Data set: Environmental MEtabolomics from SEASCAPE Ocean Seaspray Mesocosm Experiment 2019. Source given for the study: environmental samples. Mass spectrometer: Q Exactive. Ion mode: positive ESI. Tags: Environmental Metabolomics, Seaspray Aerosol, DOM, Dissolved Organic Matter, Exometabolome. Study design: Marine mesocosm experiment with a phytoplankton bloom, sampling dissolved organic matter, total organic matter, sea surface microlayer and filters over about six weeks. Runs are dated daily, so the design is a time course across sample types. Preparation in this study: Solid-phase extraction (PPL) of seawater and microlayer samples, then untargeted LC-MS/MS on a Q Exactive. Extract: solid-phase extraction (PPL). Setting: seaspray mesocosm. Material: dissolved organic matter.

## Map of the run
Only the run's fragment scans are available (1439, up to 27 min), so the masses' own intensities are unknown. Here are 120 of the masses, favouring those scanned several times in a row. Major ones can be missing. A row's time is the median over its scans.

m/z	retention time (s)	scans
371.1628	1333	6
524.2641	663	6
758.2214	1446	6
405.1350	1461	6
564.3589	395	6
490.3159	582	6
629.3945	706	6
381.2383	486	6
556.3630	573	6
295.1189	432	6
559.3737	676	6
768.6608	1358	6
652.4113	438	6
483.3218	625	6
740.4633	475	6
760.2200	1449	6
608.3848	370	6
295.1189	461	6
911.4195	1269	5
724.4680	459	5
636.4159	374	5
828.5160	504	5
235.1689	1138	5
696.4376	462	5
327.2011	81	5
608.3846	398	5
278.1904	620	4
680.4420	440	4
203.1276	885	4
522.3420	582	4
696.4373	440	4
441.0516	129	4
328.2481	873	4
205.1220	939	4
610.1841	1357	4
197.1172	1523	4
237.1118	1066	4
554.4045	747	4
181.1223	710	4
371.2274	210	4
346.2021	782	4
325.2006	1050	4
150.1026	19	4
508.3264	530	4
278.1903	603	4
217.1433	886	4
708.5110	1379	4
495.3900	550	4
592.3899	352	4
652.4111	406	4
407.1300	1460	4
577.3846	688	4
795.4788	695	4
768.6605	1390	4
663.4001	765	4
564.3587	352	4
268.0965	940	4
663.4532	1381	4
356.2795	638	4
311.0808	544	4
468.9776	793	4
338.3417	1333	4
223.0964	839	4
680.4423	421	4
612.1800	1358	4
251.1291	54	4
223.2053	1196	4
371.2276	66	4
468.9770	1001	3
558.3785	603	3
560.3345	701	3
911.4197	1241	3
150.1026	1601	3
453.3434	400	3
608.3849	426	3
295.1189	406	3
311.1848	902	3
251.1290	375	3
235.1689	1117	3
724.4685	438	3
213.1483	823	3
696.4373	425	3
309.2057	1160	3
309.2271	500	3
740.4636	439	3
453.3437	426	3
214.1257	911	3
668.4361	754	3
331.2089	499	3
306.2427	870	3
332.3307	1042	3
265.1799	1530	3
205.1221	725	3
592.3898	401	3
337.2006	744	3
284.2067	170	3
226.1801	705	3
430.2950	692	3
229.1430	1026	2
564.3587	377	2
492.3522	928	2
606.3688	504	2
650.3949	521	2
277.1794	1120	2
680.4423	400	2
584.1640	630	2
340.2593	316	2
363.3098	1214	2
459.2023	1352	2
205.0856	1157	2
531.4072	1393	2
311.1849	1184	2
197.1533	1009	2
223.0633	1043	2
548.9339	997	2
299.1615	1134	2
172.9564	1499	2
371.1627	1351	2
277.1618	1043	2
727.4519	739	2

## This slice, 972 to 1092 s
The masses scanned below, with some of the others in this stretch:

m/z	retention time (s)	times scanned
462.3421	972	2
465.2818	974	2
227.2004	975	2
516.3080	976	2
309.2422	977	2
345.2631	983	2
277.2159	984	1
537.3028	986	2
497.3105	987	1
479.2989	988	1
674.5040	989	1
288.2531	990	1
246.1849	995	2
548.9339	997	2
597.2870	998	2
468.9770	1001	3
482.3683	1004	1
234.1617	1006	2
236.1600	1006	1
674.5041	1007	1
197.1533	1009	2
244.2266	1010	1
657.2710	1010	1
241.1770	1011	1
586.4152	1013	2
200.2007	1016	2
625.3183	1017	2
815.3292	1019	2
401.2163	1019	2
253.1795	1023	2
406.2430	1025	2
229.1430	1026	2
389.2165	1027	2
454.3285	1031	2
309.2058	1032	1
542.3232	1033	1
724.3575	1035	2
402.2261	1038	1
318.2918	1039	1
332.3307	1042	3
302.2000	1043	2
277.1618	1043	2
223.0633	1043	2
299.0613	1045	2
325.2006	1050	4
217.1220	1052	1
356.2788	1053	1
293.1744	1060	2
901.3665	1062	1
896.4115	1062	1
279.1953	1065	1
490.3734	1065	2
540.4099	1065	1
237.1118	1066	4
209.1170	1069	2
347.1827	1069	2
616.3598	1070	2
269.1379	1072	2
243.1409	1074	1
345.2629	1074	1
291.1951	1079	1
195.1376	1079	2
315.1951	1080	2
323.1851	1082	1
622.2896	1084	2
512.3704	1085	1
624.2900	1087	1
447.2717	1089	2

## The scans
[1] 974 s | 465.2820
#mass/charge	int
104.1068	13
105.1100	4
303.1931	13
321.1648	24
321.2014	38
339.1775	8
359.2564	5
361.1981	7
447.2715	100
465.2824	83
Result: Ion C24H42NaO7+, likely [M+Na]+ of C24H42O7; structure open.
Peaks: 465.2824 = precursor; 447.2715 = C24H40NaO6+; 361.1981 = C19H30NaO5+; 339.1775 = C16H28NaO6+; 303.1931 = C17H28NaO3+

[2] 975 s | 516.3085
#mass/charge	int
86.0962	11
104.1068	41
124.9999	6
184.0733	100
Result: Lipid: LPC 18:4 (C26H46NO7P, [M+H]+).
Peaks: 184.0733 = C5H15NO4P+; 124.9999 = C2H6O4P+; 104.1068 = C5H14NO+; 86.0962 = C5H12N+

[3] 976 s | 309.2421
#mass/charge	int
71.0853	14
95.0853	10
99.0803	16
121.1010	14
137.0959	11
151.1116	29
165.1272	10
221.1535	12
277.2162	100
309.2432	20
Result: The ion is C19H33O3+. Likely class: Fatty Acyls. May be an in-source fragment.
Peaks: 309.2432 = precursor; 277.2162 = C18H29O2+; 221.1535 = C14H21O2+; 165.1272 = C11H17O+; 151.1116 = C10H15O+; 137.0959 = C9H13O+; 121.1010 = C9H13+; 99.0803 = C6H11O+; 95.0853 = C7H11+; 71.0853 = C5H11+

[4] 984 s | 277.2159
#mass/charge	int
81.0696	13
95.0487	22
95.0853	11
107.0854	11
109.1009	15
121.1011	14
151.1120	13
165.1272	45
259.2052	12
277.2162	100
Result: The ion is C18H29O2+.
Peaks: 277.2162 = precursor; 259.2052 = C18H27O+; 165.1272 = C11H17O+; 151.1120 = C10H15O+; 121.1011 = C9H13+; 109.1009 = C8H13+; 107.0854 = C8H11+; 95.0853 = C7H11+; 95.0487 = C6H7O+; 81.0696 = C6H9+

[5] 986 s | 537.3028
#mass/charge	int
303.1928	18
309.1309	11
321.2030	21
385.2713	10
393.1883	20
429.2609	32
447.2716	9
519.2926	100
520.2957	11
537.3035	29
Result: Ion C27H46NaO9+, likely [M+Na]+ of C27H46O9; structure open.
Peaks: 537.3035 = precursor; 519.2926 = C27H44NaO8+; 429.2609 = C24H38NaO5+; 393.1883 = C19H30NaO7+; 385.2713 = C23H38NaO3+; 321.2030 = C17H30NaO4+; 309.1309 = C14H22NaO6+; 303.1928 = C17H28NaO3+

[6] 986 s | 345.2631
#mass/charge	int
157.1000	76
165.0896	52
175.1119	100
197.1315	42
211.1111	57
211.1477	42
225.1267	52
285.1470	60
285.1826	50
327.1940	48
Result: Best ion formula, uncertain: C19H37O5+.

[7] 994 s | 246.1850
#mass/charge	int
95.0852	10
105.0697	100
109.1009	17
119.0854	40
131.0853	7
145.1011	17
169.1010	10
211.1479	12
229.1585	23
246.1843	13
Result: The ion is C16H24NO+.
Peaks: 246.1843 = precursor; 229.1585 = C16H21O+; 211.1479 = C16H19+; 169.1010 = C13H13+; 145.1011 = C11H13+; 131.0853 = C10H11+; 119.0854 = C9H11+; 109.1009 = C8H13+; 105.0697 = C8H9+; 95.0852 = C7H11+

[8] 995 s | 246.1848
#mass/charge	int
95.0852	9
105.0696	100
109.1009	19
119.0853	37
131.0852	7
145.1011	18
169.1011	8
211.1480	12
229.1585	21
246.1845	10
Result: The ion is C16H24NO+.
Peaks: 246.1845 = precursor; 229.1585 = C16H21O+; 211.1480 = C16H19+; 169.1011 = C13H13+; 145.1011 = C11H13+; 131.0852 = C10H11+; 119.0853 = C9H11+; 109.1009 = C8H13+; 105.0696 = C8H9+; 95.0852 = C7H11+

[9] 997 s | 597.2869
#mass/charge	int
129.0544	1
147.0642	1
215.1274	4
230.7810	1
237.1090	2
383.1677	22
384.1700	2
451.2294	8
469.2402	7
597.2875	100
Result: Ion C28H46NaO12+, likely [M+Na]+ of C28H46O12; structure open. Likely class: Carboxylic acids and derivatives.
Structure candidates for C28H46O12 [M+Na]+, most likely first: CC(C)(COC(=O)CCCCC(=O)O)COC(=O)CCCCC(=O)OCC(C)(C)COC(=O)CCCCC(=O)O (in silico) (14%); CCC(COC(=O)CCCCC(=O)O)COC(=O)CCCCC(=O)OCC(CC)COC(=O)CCCCC(=O)O (in silico) (4%); other (82%)
Peaks: 597.2875 = precursor; 469.2402 = C22H38NaO9+; 451.2294 = C22H36NaO8+; 383.1677 = C17H28NaO8+; 237.1090 = C11H18NaO4+; 215.1274 = C11H19O4+; 147.0642 = C6H11O4+; 129.0544 = C6H9O3+

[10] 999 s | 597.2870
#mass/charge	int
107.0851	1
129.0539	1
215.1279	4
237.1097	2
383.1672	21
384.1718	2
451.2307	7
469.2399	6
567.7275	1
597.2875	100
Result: Ion C28H46NaO12+, likely [M+Na]+ of C28H46O12; structure open. Likely class: Carboxylic acids and derivatives.
Structure candidates for C28H46O12 [M+Na]+, most likely first: CC(C)(COC(=O)CCCCC(=O)O)COC(=O)CCCCC(=O)OCC(C)(C)COC(=O)CCCCC(=O)O (in silico) (14%); CCC(COC(=O)CCCCC(=O)O)COC(=O)CCCCC(=O)OCC(CC)COC(=O)CCCCC(=O)O (in silico) (4%); other (82%)
Peaks: 597.2875 = precursor; 469.2399 = C22H38NaO9+; 451.2307 = C22H36NaO8+; 383.1672 = C17H28NaO8+; 237.1097 = C11H18NaO4+; 215.1279 = C11H19O4+; 129.0539 = C6H9O3+

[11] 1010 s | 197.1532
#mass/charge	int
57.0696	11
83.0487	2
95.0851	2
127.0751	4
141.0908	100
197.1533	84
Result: The ion is C12H21O2+.
Peaks: 197.1533 = precursor; 141.0908 = C8H13O2+; 57.0696 = C4H9+

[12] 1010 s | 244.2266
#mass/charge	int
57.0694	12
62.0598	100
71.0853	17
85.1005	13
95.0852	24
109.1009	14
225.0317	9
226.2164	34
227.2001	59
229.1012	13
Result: [M+H]+ of N-lauroylethanolamine (C14H29NO2); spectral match. CCCCCCCCCCCC(=O)NCCO Chain isomers are possible. Belongs to Organic nitrogen compounds > Organonitrogen compounds.
Peaks: 227.2001 = C14H27O2+; 226.2164 = C14H28NO+; 109.1009 = C8H13+; 95.0852 = C7H11+; 85.1005 = C6H13+; 71.0853 = C5H11+; 62.0598 = C2H8NO+; 57.0694 = C4H9+

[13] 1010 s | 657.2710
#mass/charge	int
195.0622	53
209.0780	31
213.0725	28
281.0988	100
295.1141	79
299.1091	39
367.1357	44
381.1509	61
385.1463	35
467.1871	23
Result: Ion C29H46NaO15+, likely [M+Na]+ of C29H46O15; structure open. Likely class: Carboxylic acids and derivatives.
Structure candidates for C29H46O15 [M+Na]+, most likely first: COC(=O)CC(C)OC(=O)CC(C)OC(=O)CC(C)OC(=O)CC(C)OC(=O)CC(C)OC(=O)CC(C)OC(=O)CC(C)O (in silico) (18%); other (82%)
Peaks: 467.1871 = C21H32NaO10+; 385.1463 = C16H26NaO9+; 381.1509 = C17H26NaO8+; 367.1357 = C16H24NaO8+; 299.1091 = C12H20NaO7+; 295.1141 = C13H20NaO6+; 281.0988 = C12H18NaO6+; 213.0725 = C8H14NaO5+; 209.0780 = C9H14NaO4+; 195.0622 = C8H12NaO4+

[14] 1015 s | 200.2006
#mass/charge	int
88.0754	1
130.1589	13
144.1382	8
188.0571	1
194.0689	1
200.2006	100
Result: Ion C12H26NO+, likely [M+H]+ of C12H25NO; structure open.
Structure candidates for C12H25NO [M+H]+, most likely first: N,N-dibutylbutanamide, CCCCN(CCCC)C(=O)CCC (28%); N,N-dibutyl-2-methylpropanamide, CCCCN(CCCC)C(=O)C(C)C (14%); other (58%)
Peaks: 200.2006 = precursor; 144.1382 = C8H18NO+; 130.1589 = C8H20N+; 88.0754 = C4H10NO+

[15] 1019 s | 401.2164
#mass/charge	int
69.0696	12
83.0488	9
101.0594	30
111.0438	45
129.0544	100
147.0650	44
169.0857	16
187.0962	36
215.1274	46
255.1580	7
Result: Ion C20H33O8+, likely [M+H]+ of C20H32O8; structure open.
Peaks: 255.1580 = C14H23O4+; 215.1274 = C11H19O4+; 187.0962 = C9H15O4+; 169.0857 = C9H13O3+; 147.0650 = C6H11O4+; 129.0544 = C6H9O3+; 111.0438 = C6H7O2+; 101.0594 = C5H9O2+; 83.0488 = C5H7O+; 69.0696 = C5H9+

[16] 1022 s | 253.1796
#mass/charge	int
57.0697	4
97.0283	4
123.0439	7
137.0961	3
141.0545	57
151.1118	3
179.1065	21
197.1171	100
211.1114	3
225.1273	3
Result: Ion C15H25O3+, likely [M+H]+ of C15H24O3; structure open.
Peaks: 197.1171 = C11H17O3+; 179.1065 = C11H15O2+; 141.0545 = C7H9O3+; 123.0439 = C7H7O2+

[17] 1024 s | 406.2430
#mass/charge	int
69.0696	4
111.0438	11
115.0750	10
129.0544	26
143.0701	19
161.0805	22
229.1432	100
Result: Ion C19H36NO8+, likely [M+NH4]+ of C19H32O8; structure open.
Structure candidates for C19H32O8 [M+NH4]+, most likely first: COC(=O)CCCCC(=O)OCC(C)(C)COC(=O)CCCCC(=O)OC (in silico) (12%); other (88%)
Peaks: 229.1432 = C12H21O4+; 161.0805 = C7H13O4+; 143.0701 = C7H11O3+; 129.0544 = C6H9O3+; 115.0750 = C6H11O2+; 111.0438 = C6H7O2+

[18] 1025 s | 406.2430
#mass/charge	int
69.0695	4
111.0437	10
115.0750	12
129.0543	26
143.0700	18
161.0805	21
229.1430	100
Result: Ion C19H36NO8+, likely [M+NH4]+ of C19H32O8; structure open.
Structure candidates for C19H32O8 [M+NH4]+, most likely first: COC(=O)CCCCC(=O)OCC(C)(C)COC(=O)CCCCC(=O)OC (in silico) (12%); other (88%)
Peaks: 229.1430 = C12H21O4+; 161.0805 = C7H13O4+; 143.0700 = C7H11O3+; 129.0543 = C6H9O3+; 115.0750 = C6H11O2+; 111.0437 = C6H7O2+

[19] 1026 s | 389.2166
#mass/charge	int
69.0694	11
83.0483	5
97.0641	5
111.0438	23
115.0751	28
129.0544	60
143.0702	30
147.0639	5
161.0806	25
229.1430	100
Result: Appears at about the same time as scan 17, and together they fit one molecule, C19H32O8, as [M+NH4]+ there and [M+H]+ here. So this ion is probably C19H33O8+.
Peaks: 229.1430 = C12H21O4+; 161.0806 = C7H13O4+; 143.0702 = C7H11O3+; 129.0544 = C6H9O3+; 115.0751 = C6H11O2+; 111.0438 = C6H7O2+; 97.0641 = C6H9O+; 83.0483 = C5H7O+; 69.0694 = C5H9+

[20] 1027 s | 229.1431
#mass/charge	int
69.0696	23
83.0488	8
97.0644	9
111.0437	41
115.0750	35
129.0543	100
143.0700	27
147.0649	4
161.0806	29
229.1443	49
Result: The ion is C12H21O4+.
Structure candidates for C12H20O4 [M+H]+, most likely first: 1,7-dioxacyclotetradecane-8,14-dione, O=C1CCCCCC(=O)OCCCCCO1 (8%); C=CCCCOC(=O)CCCCCC(=O)O (in silico) (4%); other (88%)
Peaks: 229.1443 = precursor; 161.0806 = C7H13O4+; 143.0700 = C7H11O3+; 129.0543 = C6H9O3+; 115.0750 = C6H11O2+; 111.0437 = C6H7O2+; 97.0644 = C6H9O+; 83.0488 = C5H7O+; 69.0696 = C5H9+

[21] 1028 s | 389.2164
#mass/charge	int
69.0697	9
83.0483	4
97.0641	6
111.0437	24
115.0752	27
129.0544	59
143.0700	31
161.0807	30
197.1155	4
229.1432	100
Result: Elutes with scan 17, and the two masses fit one molecule, C19H32O8, as [M+NH4]+ there and [M+H]+ here. The ion is then C19H33O8+.
Peaks: 229.1432 = C12H21O4+; 161.0807 = C7H13O4+; 143.0700 = C7H11O3+; 129.0544 = C6H9O3+; 115.0752 = C6H11O2+; 111.0437 = C6H7O2+; 97.0641 = C6H9O+; 83.0483 = C5H7O+; 69.0697 = C5H9+

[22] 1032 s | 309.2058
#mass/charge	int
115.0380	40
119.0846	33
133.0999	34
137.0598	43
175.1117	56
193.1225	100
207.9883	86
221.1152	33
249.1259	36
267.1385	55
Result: The ion is C18H29O4+.

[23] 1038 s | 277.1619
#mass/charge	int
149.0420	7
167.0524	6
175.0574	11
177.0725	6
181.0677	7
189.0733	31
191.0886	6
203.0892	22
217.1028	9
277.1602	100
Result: The ion is C17H25OS+.
Peaks: 277.1602 = precursor; 203.0892 = C13H15S+; 191.0886 = C12H15S+; 189.0733 = C12H13S+; 181.0677 = C10H13OS+; 177.0725 = C11H13S+; 175.0574 = C11H11S+; 167.0524 = C9H11OS+; 149.0420 = C9H9S+

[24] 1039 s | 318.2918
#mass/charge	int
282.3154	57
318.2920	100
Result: Best ion formula, uncertain: C19H41ClN+.
Peaks: 318.2920 = precursor; 282.3154 = C19H40N+

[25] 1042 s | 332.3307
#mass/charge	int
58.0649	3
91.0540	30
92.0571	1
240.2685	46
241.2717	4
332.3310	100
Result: [M]+ of C23H42N: Benzyl-dimethyl-tetradecylammonium, CCCCCCCCCCCCCC[N+](C)(C)Cc1ccccc1, or an isomer much like it. Likely class: Benzene and substituted derivatives.
Peaks: 332.3310 = precursor; 240.2685 = C16H34N+; 91.0540 = C7H7+; 58.0649 = C3H8N+

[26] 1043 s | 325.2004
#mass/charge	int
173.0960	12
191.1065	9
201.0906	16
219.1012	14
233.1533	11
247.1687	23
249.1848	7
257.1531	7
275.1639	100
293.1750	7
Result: Ion C18H29O5+, likely [M+H]+ of C18H28O5; structure open.
Peaks: 293.1750 = C17H25O4+; 275.1639 = C17H23O3+; 257.1531 = C17H21O2+; 249.1848 = C16H25O2+; 247.1687 = C16H23O2+; 233.1533 = C15H21O2+; 191.1065 = C12H15O2+; 173.0960 = C12H13O+

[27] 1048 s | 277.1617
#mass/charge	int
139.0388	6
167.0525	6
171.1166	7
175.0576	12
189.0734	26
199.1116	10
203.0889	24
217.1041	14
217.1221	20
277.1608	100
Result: Best ion formula, uncertain: C17H25OS+.
Peaks: 277.1608 = precursor; 217.1041 = C14H17S+; 203.0889 = C13H15S+; 199.1116 = C14H15O+; 189.0734 = C12H13S+; 175.0576 = C11H11S+; 171.1166 = C13H15+; 167.0525 = C9H11OS+

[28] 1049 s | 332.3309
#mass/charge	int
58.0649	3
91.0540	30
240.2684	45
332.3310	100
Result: [M]+ of C23H42N: Benzyl-dimethyl-tetradecylammonium, CCCCCCCCCCCCCC[N+](C)(C)Cc1ccccc1, or an isomer much like it. Likely class: Benzene and substituted derivatives.
Peaks: 332.3310 = precursor; 240.2684 = C16H34N+; 91.0540 = C7H7+; 58.0649 = C3H8N+

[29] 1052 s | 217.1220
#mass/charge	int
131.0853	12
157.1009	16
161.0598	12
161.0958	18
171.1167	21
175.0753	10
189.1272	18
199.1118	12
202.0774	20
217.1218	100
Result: The ion is C14H17O2+.
Peaks: 217.1218 = precursor; 199.1118 = C14H15O+; 189.1272 = C13H17O+; 175.0753 = C11H11O2+; 171.1167 = C13H15+; 161.0958 = C11H13O+; 161.0598 = C10H9O2+; 157.1009 = C12H13+; 131.0853 = C10H11+

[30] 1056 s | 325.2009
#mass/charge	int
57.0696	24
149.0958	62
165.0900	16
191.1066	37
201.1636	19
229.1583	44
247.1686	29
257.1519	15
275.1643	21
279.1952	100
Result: The ion is C18H29O5+.
Peaks: 279.1952 = C17H27O3+; 275.1643 = C17H23O3+; 247.1686 = C16H23O2+; 229.1583 = C16H21O+; 201.1636 = C15H21+; 191.1066 = C12H15O2+; 165.0900 = C10H13O2+; 149.0958 = C10H13O+; 57.0696 = C4H9+

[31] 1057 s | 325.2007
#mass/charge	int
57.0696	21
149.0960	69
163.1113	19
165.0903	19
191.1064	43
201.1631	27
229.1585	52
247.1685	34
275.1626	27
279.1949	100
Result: The ion is C18H29O5+.
Peaks: 279.1949 = C17H27O3+; 275.1626 = C17H23O3+; 247.1685 = C16H23O2+; 229.1585 = C16H21O+; 201.1631 = C15H21+; 191.1064 = C12H15O2+; 165.0903 = C10H13O2+; 163.1113 = C11H15O+; 149.0960 = C10H13O+; 57.0696 = C4H9+

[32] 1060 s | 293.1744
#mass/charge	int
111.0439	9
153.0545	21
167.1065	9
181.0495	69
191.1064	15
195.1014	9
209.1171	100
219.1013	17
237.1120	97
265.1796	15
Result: Ion C17H25O4+, likely [M+H]+ of C17H24O4; structure open.
Peaks: 265.1796 = C16H25O3+; 237.1120 = C13H17O4+; 219.1013 = C13H15O3+; 209.1171 = C12H17O3+; 195.1014 = C11H15O3+; 191.1064 = C12H15O2+; 181.0495 = C9H9O4+; 167.1065 = C10H15O2+; 153.0545 = C8H9O3+; 111.0439 = C6H7O2+

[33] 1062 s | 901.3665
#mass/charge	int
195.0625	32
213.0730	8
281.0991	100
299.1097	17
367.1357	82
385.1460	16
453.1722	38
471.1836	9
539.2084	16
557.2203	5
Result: Likely CC(O)CC(=O)OC(C)CC(=O)OC(C)CC(=O)OC(C)CC(=O)OC(C)CC(=O)OC(C)CC(=O)OC(C)CC(=O)OC(C)CC(=O)OC(C)CC(=O)OC(C)CC(=O)O (C40H62O21, [M+Na]+). Likely class: Carboxylic acids and derivatives.
Structure candidates for C40H62O21 [M+Na]+, most likely first: CC(O)CC(=O)OC(C)CC(=O)OC(C)CC(=O)OC(C)CC(=O)OC(C)CC(=O)OC(C)CC(=O)OC(C)CC(=O)OC(C)CC(=O)OC(C)CC(=O)OC(C)CC(=O)O (77%); other (23%)
Peaks: 539.2084 = C24H36NaO12+; 453.1722 = C20H30NaO10+; 385.1460 = C16H26NaO9+; 367.1357 = C16H24NaO8+; 299.1097 = C12H20NaO7+; 281.0991 = C12H18NaO6+; 213.0730 = C8H14NaO5+; 195.0625 = C8H12NaO4+

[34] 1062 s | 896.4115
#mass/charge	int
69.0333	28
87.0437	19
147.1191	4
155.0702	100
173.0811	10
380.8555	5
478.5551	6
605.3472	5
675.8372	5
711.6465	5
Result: Elutes with scan 33, and the two masses fit one molecule, C40H62O21, as [M+Na]+ there and [M+NH4]+ here. Tentatively CC(O)CC(=O)OC(C)CC(=O)OC(C)CC(=O)OC(C)CC(=O)OC(C)CC(=O)OC(C)CC(=O)OC(C)CC(=O)OC(C)CC(=O)OC(C)CC(=O)OC(C)CC(=O)O (C40H62O21, [M+NH4]+). A better scan would help confirm this.
Structure candidates for C40H62O21 [M+NH4]+, most likely first: CC(O)CC(=O)OC(C)CC(=O)OC(C)CC(=O)OC(C)CC(=O)OC(C)CC(=O)OC(C)CC(=O)OC(C)CC(=O)OC(C)CC(=O)OC(C)CC(=O)OC(C)CC(=O)O (69%); other (31%)
Peaks: 605.3472 = C37H49O7+; 173.0811 = C8H13O4+; 155.0702 = C8H11O3+; 87.0437 = C4H7O2+; 69.0333 = C4H5O+

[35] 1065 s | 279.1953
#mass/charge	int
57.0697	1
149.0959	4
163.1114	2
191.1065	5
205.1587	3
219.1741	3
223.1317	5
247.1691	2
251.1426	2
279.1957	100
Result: Ion C17H27O3+, likely [M+H]+ of C17H26O3; structure open.
Peaks: 279.1957 = precursor; 247.1691 = C16H23O2+; 223.1317 = C13H19O3+; 219.1741 = C15H23O+; 205.1587 = C14H21O+; 191.1065 = C12H15O2+; 163.1114 = C11H15O+; 149.0959 = C10H13O+; 57.0697 = C4H9+

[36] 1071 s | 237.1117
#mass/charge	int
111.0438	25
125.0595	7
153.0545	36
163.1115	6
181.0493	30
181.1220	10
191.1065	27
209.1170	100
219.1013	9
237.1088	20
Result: The ion is C13H17O4+.
Peaks: 219.1013 = C13H15O3+; 209.1170 = C12H17O3+; 191.1065 = C12H15O2+; 181.1220 = C11H17O2+; 181.0493 = C9H9O4+; 163.1115 = C11H15O+; 153.0545 = C8H9O3+; 125.0595 = C7H9O2+; 111.0438 = C6H7O2+

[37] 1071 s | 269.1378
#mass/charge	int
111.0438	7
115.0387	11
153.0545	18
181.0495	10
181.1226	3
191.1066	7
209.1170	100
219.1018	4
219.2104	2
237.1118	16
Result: The ion is C14H21O5+.
Peaks: 237.1118 = C13H17O4+; 209.1170 = C12H17O3+; 191.1066 = C12H15O2+; 181.0495 = C9H9O4+; 153.0545 = C8H9O3+; 115.0387 = C5H7O3+; 111.0438 = C6H7O2+

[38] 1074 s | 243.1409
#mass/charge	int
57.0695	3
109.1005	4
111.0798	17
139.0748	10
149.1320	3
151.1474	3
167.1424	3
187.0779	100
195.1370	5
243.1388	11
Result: Best ion formula, uncertain: C13H23O2S+.
Peaks: 243.1388 = precursor; 195.1370 = C12H19O2+; 187.0779 = C9H15O2S+; 139.0748 = C8H11O2+; 111.0798 = C7H11O+

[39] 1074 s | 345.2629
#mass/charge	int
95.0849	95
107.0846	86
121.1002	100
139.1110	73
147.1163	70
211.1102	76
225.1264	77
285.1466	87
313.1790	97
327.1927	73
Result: The ion is C19H37O5+.

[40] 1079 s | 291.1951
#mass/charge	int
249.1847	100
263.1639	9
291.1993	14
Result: The ion is C18H27O3+.
Peaks: 263.1639 = C16H23O3+; 249.1847 = C16H25O2+

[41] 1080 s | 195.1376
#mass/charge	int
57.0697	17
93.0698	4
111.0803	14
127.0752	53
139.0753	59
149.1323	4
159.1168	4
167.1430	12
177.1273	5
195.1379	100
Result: The ion is C12H19O2+.
Peaks: 195.1379 = precursor; 177.1273 = C12H17O+; 167.1430 = C11H19O+; 159.1168 = C12H15+; 149.1323 = C11H17+; 139.0753 = C8H11O2+; 127.0752 = C7H11O2+; 111.0803 = C7H11O+; 93.0698 = C7H9+; 57.0697 = C4H9+

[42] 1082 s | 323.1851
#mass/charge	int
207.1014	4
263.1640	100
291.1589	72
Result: Ion C18H27O5+, likely [M+H]+ of C18H26O5; structure open.
Peaks: 291.1589 = C17H23O4+; 263.1640 = C16H23O3+; 207.1014 = C12H15O3+

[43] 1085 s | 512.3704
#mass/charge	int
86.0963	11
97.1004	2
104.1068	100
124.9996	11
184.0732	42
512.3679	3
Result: The ion is C25H55NO7P+. Likely class: Glycerophospholipids.
Peaks: 512.3679 = precursor; 184.0732 = C5H15NO4P+; 124.9996 = C2H6O4P+; 104.1068 = C5H14NO+; 86.0963 = C5H12N+

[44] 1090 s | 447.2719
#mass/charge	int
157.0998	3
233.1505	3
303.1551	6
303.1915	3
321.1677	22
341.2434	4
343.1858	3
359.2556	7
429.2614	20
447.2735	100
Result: Best ion formula, uncertain: C24H40NaO6+.
Peaks: 447.2735 = precursor; 429.2614 = C24H38NaO5+; 359.2556 = C21H36NaO3+; 341.2434 = C21H34NaO2+; 321.1677 = C16H26NaO5+; 303.1915 = C17H28NaO3+; 303.1551 = C16H24NaO4+; 233.1505 = C13H22NaO2+

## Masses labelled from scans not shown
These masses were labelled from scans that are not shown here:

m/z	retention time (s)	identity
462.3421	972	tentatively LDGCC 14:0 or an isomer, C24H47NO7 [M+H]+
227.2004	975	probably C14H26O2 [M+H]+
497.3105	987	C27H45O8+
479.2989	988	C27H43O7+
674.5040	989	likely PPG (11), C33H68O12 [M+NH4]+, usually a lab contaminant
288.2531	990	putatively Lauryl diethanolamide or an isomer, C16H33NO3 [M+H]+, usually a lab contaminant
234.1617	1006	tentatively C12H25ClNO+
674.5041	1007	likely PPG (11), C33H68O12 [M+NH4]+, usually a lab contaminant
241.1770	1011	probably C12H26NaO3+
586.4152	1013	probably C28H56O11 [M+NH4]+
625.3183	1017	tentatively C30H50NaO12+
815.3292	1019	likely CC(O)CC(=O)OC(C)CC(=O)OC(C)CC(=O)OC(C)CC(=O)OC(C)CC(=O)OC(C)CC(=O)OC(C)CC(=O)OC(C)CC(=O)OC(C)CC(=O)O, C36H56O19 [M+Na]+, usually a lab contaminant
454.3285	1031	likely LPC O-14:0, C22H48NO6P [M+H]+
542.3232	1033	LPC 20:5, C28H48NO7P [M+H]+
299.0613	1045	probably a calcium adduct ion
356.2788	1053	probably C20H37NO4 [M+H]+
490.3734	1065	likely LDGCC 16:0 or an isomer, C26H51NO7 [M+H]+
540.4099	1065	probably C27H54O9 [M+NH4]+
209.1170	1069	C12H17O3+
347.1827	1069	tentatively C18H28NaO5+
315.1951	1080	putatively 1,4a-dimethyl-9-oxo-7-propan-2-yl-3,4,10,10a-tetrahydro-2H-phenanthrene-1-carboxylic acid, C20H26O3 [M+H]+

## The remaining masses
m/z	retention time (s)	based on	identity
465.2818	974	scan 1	probably C24H42O7 [M+Na]+
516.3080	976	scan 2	LPC 18:4, C26H46NO7P [M+H]+
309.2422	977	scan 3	C19H33O3+
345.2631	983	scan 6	tentatively C19H37O5+
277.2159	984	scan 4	C18H29O2+
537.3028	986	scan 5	probably C27H46O9 [M+Na]+
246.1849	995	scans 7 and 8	C16H24NO+
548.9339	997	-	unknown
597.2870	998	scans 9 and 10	probably C28H46O12 [M+Na]+
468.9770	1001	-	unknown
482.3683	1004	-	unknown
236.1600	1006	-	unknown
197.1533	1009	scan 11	C12H21O2+
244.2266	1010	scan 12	putatively N-lauroylethanolamine or an isomer, C14H29NO2 [M+H]+
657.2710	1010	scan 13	probably C29H46O15 [M+Na]+
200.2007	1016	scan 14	probably C12H25NO [M+H]+
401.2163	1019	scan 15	probably C20H32O8 [M+H]+
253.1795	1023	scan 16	probably C15H24O3 [M+H]+
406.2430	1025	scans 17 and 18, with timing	probably [M+NH4]+ of the molecule that gives 389.2165 (C19H32O8)
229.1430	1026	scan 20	C12H21O4+
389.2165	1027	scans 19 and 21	probably C19H32O8 [M+H]+
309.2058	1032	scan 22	probably C18H29O4+
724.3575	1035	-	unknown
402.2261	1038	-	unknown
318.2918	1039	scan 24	tentatively C19H41ClN+
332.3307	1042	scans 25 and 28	Benzyl-dimethyl-tetradecylammonium or an isomer, C23H42N [M]+, usually a lab contaminant
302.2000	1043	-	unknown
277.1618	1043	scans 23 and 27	C17H25OS+
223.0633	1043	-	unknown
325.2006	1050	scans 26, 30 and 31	probably C18H28O5 [M+H]+
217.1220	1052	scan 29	C14H17O2+
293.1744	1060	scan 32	probably C17H24O4 [M+H]+
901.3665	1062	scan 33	likely CC(O)CC(=O)OC(C)CC(=O)OC(C)CC(=O)OC(C)CC(=O)OC(C)CC(=O)OC(C)CC(=O)OC(C)CC(=O)OC(C)CC(=O)OC(C)CC(=O)OC(C)CC(=O)O, C40H62O21 [M+Na]+
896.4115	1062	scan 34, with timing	probably [M+NH4]+ of the molecule that gives 901.3665 (C40H62O21)
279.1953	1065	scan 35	probably C17H26O3 [M+H]+
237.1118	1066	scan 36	C13H17O4+
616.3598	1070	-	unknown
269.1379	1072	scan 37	C14H21O5+
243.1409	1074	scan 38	tentatively C13H23O2S+
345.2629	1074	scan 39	probably C19H37O5+
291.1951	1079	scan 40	C18H27O3+
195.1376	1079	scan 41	C12H19O2+
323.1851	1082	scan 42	probably C18H26O5 [M+H]+
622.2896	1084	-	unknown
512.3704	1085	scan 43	C25H55NO7P+
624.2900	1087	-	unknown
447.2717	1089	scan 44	tentatively C24H40NaO6+

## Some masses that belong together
- At 1027 s, 2 masses probably come from one molecule, C19H32O8: 389.2165 [M+H]+ and 406.2430 [M+NH4]+.
- At 1062 s, 2 masses probably come from one molecule, likely CC(O)CC(=O)OC(C)CC(=O)OC(C)CC(=O)OC(C)CC(=O)OC(C)CC(=O)OC(C)CC(=O)OC(C)CC(=O)OC(C)CC(=O)OC(C)CC(=O)OC(C)CC(=O)O (C40H62O21): 901.3665 [M+Na]+ and 896.4115 [M+NH4]+.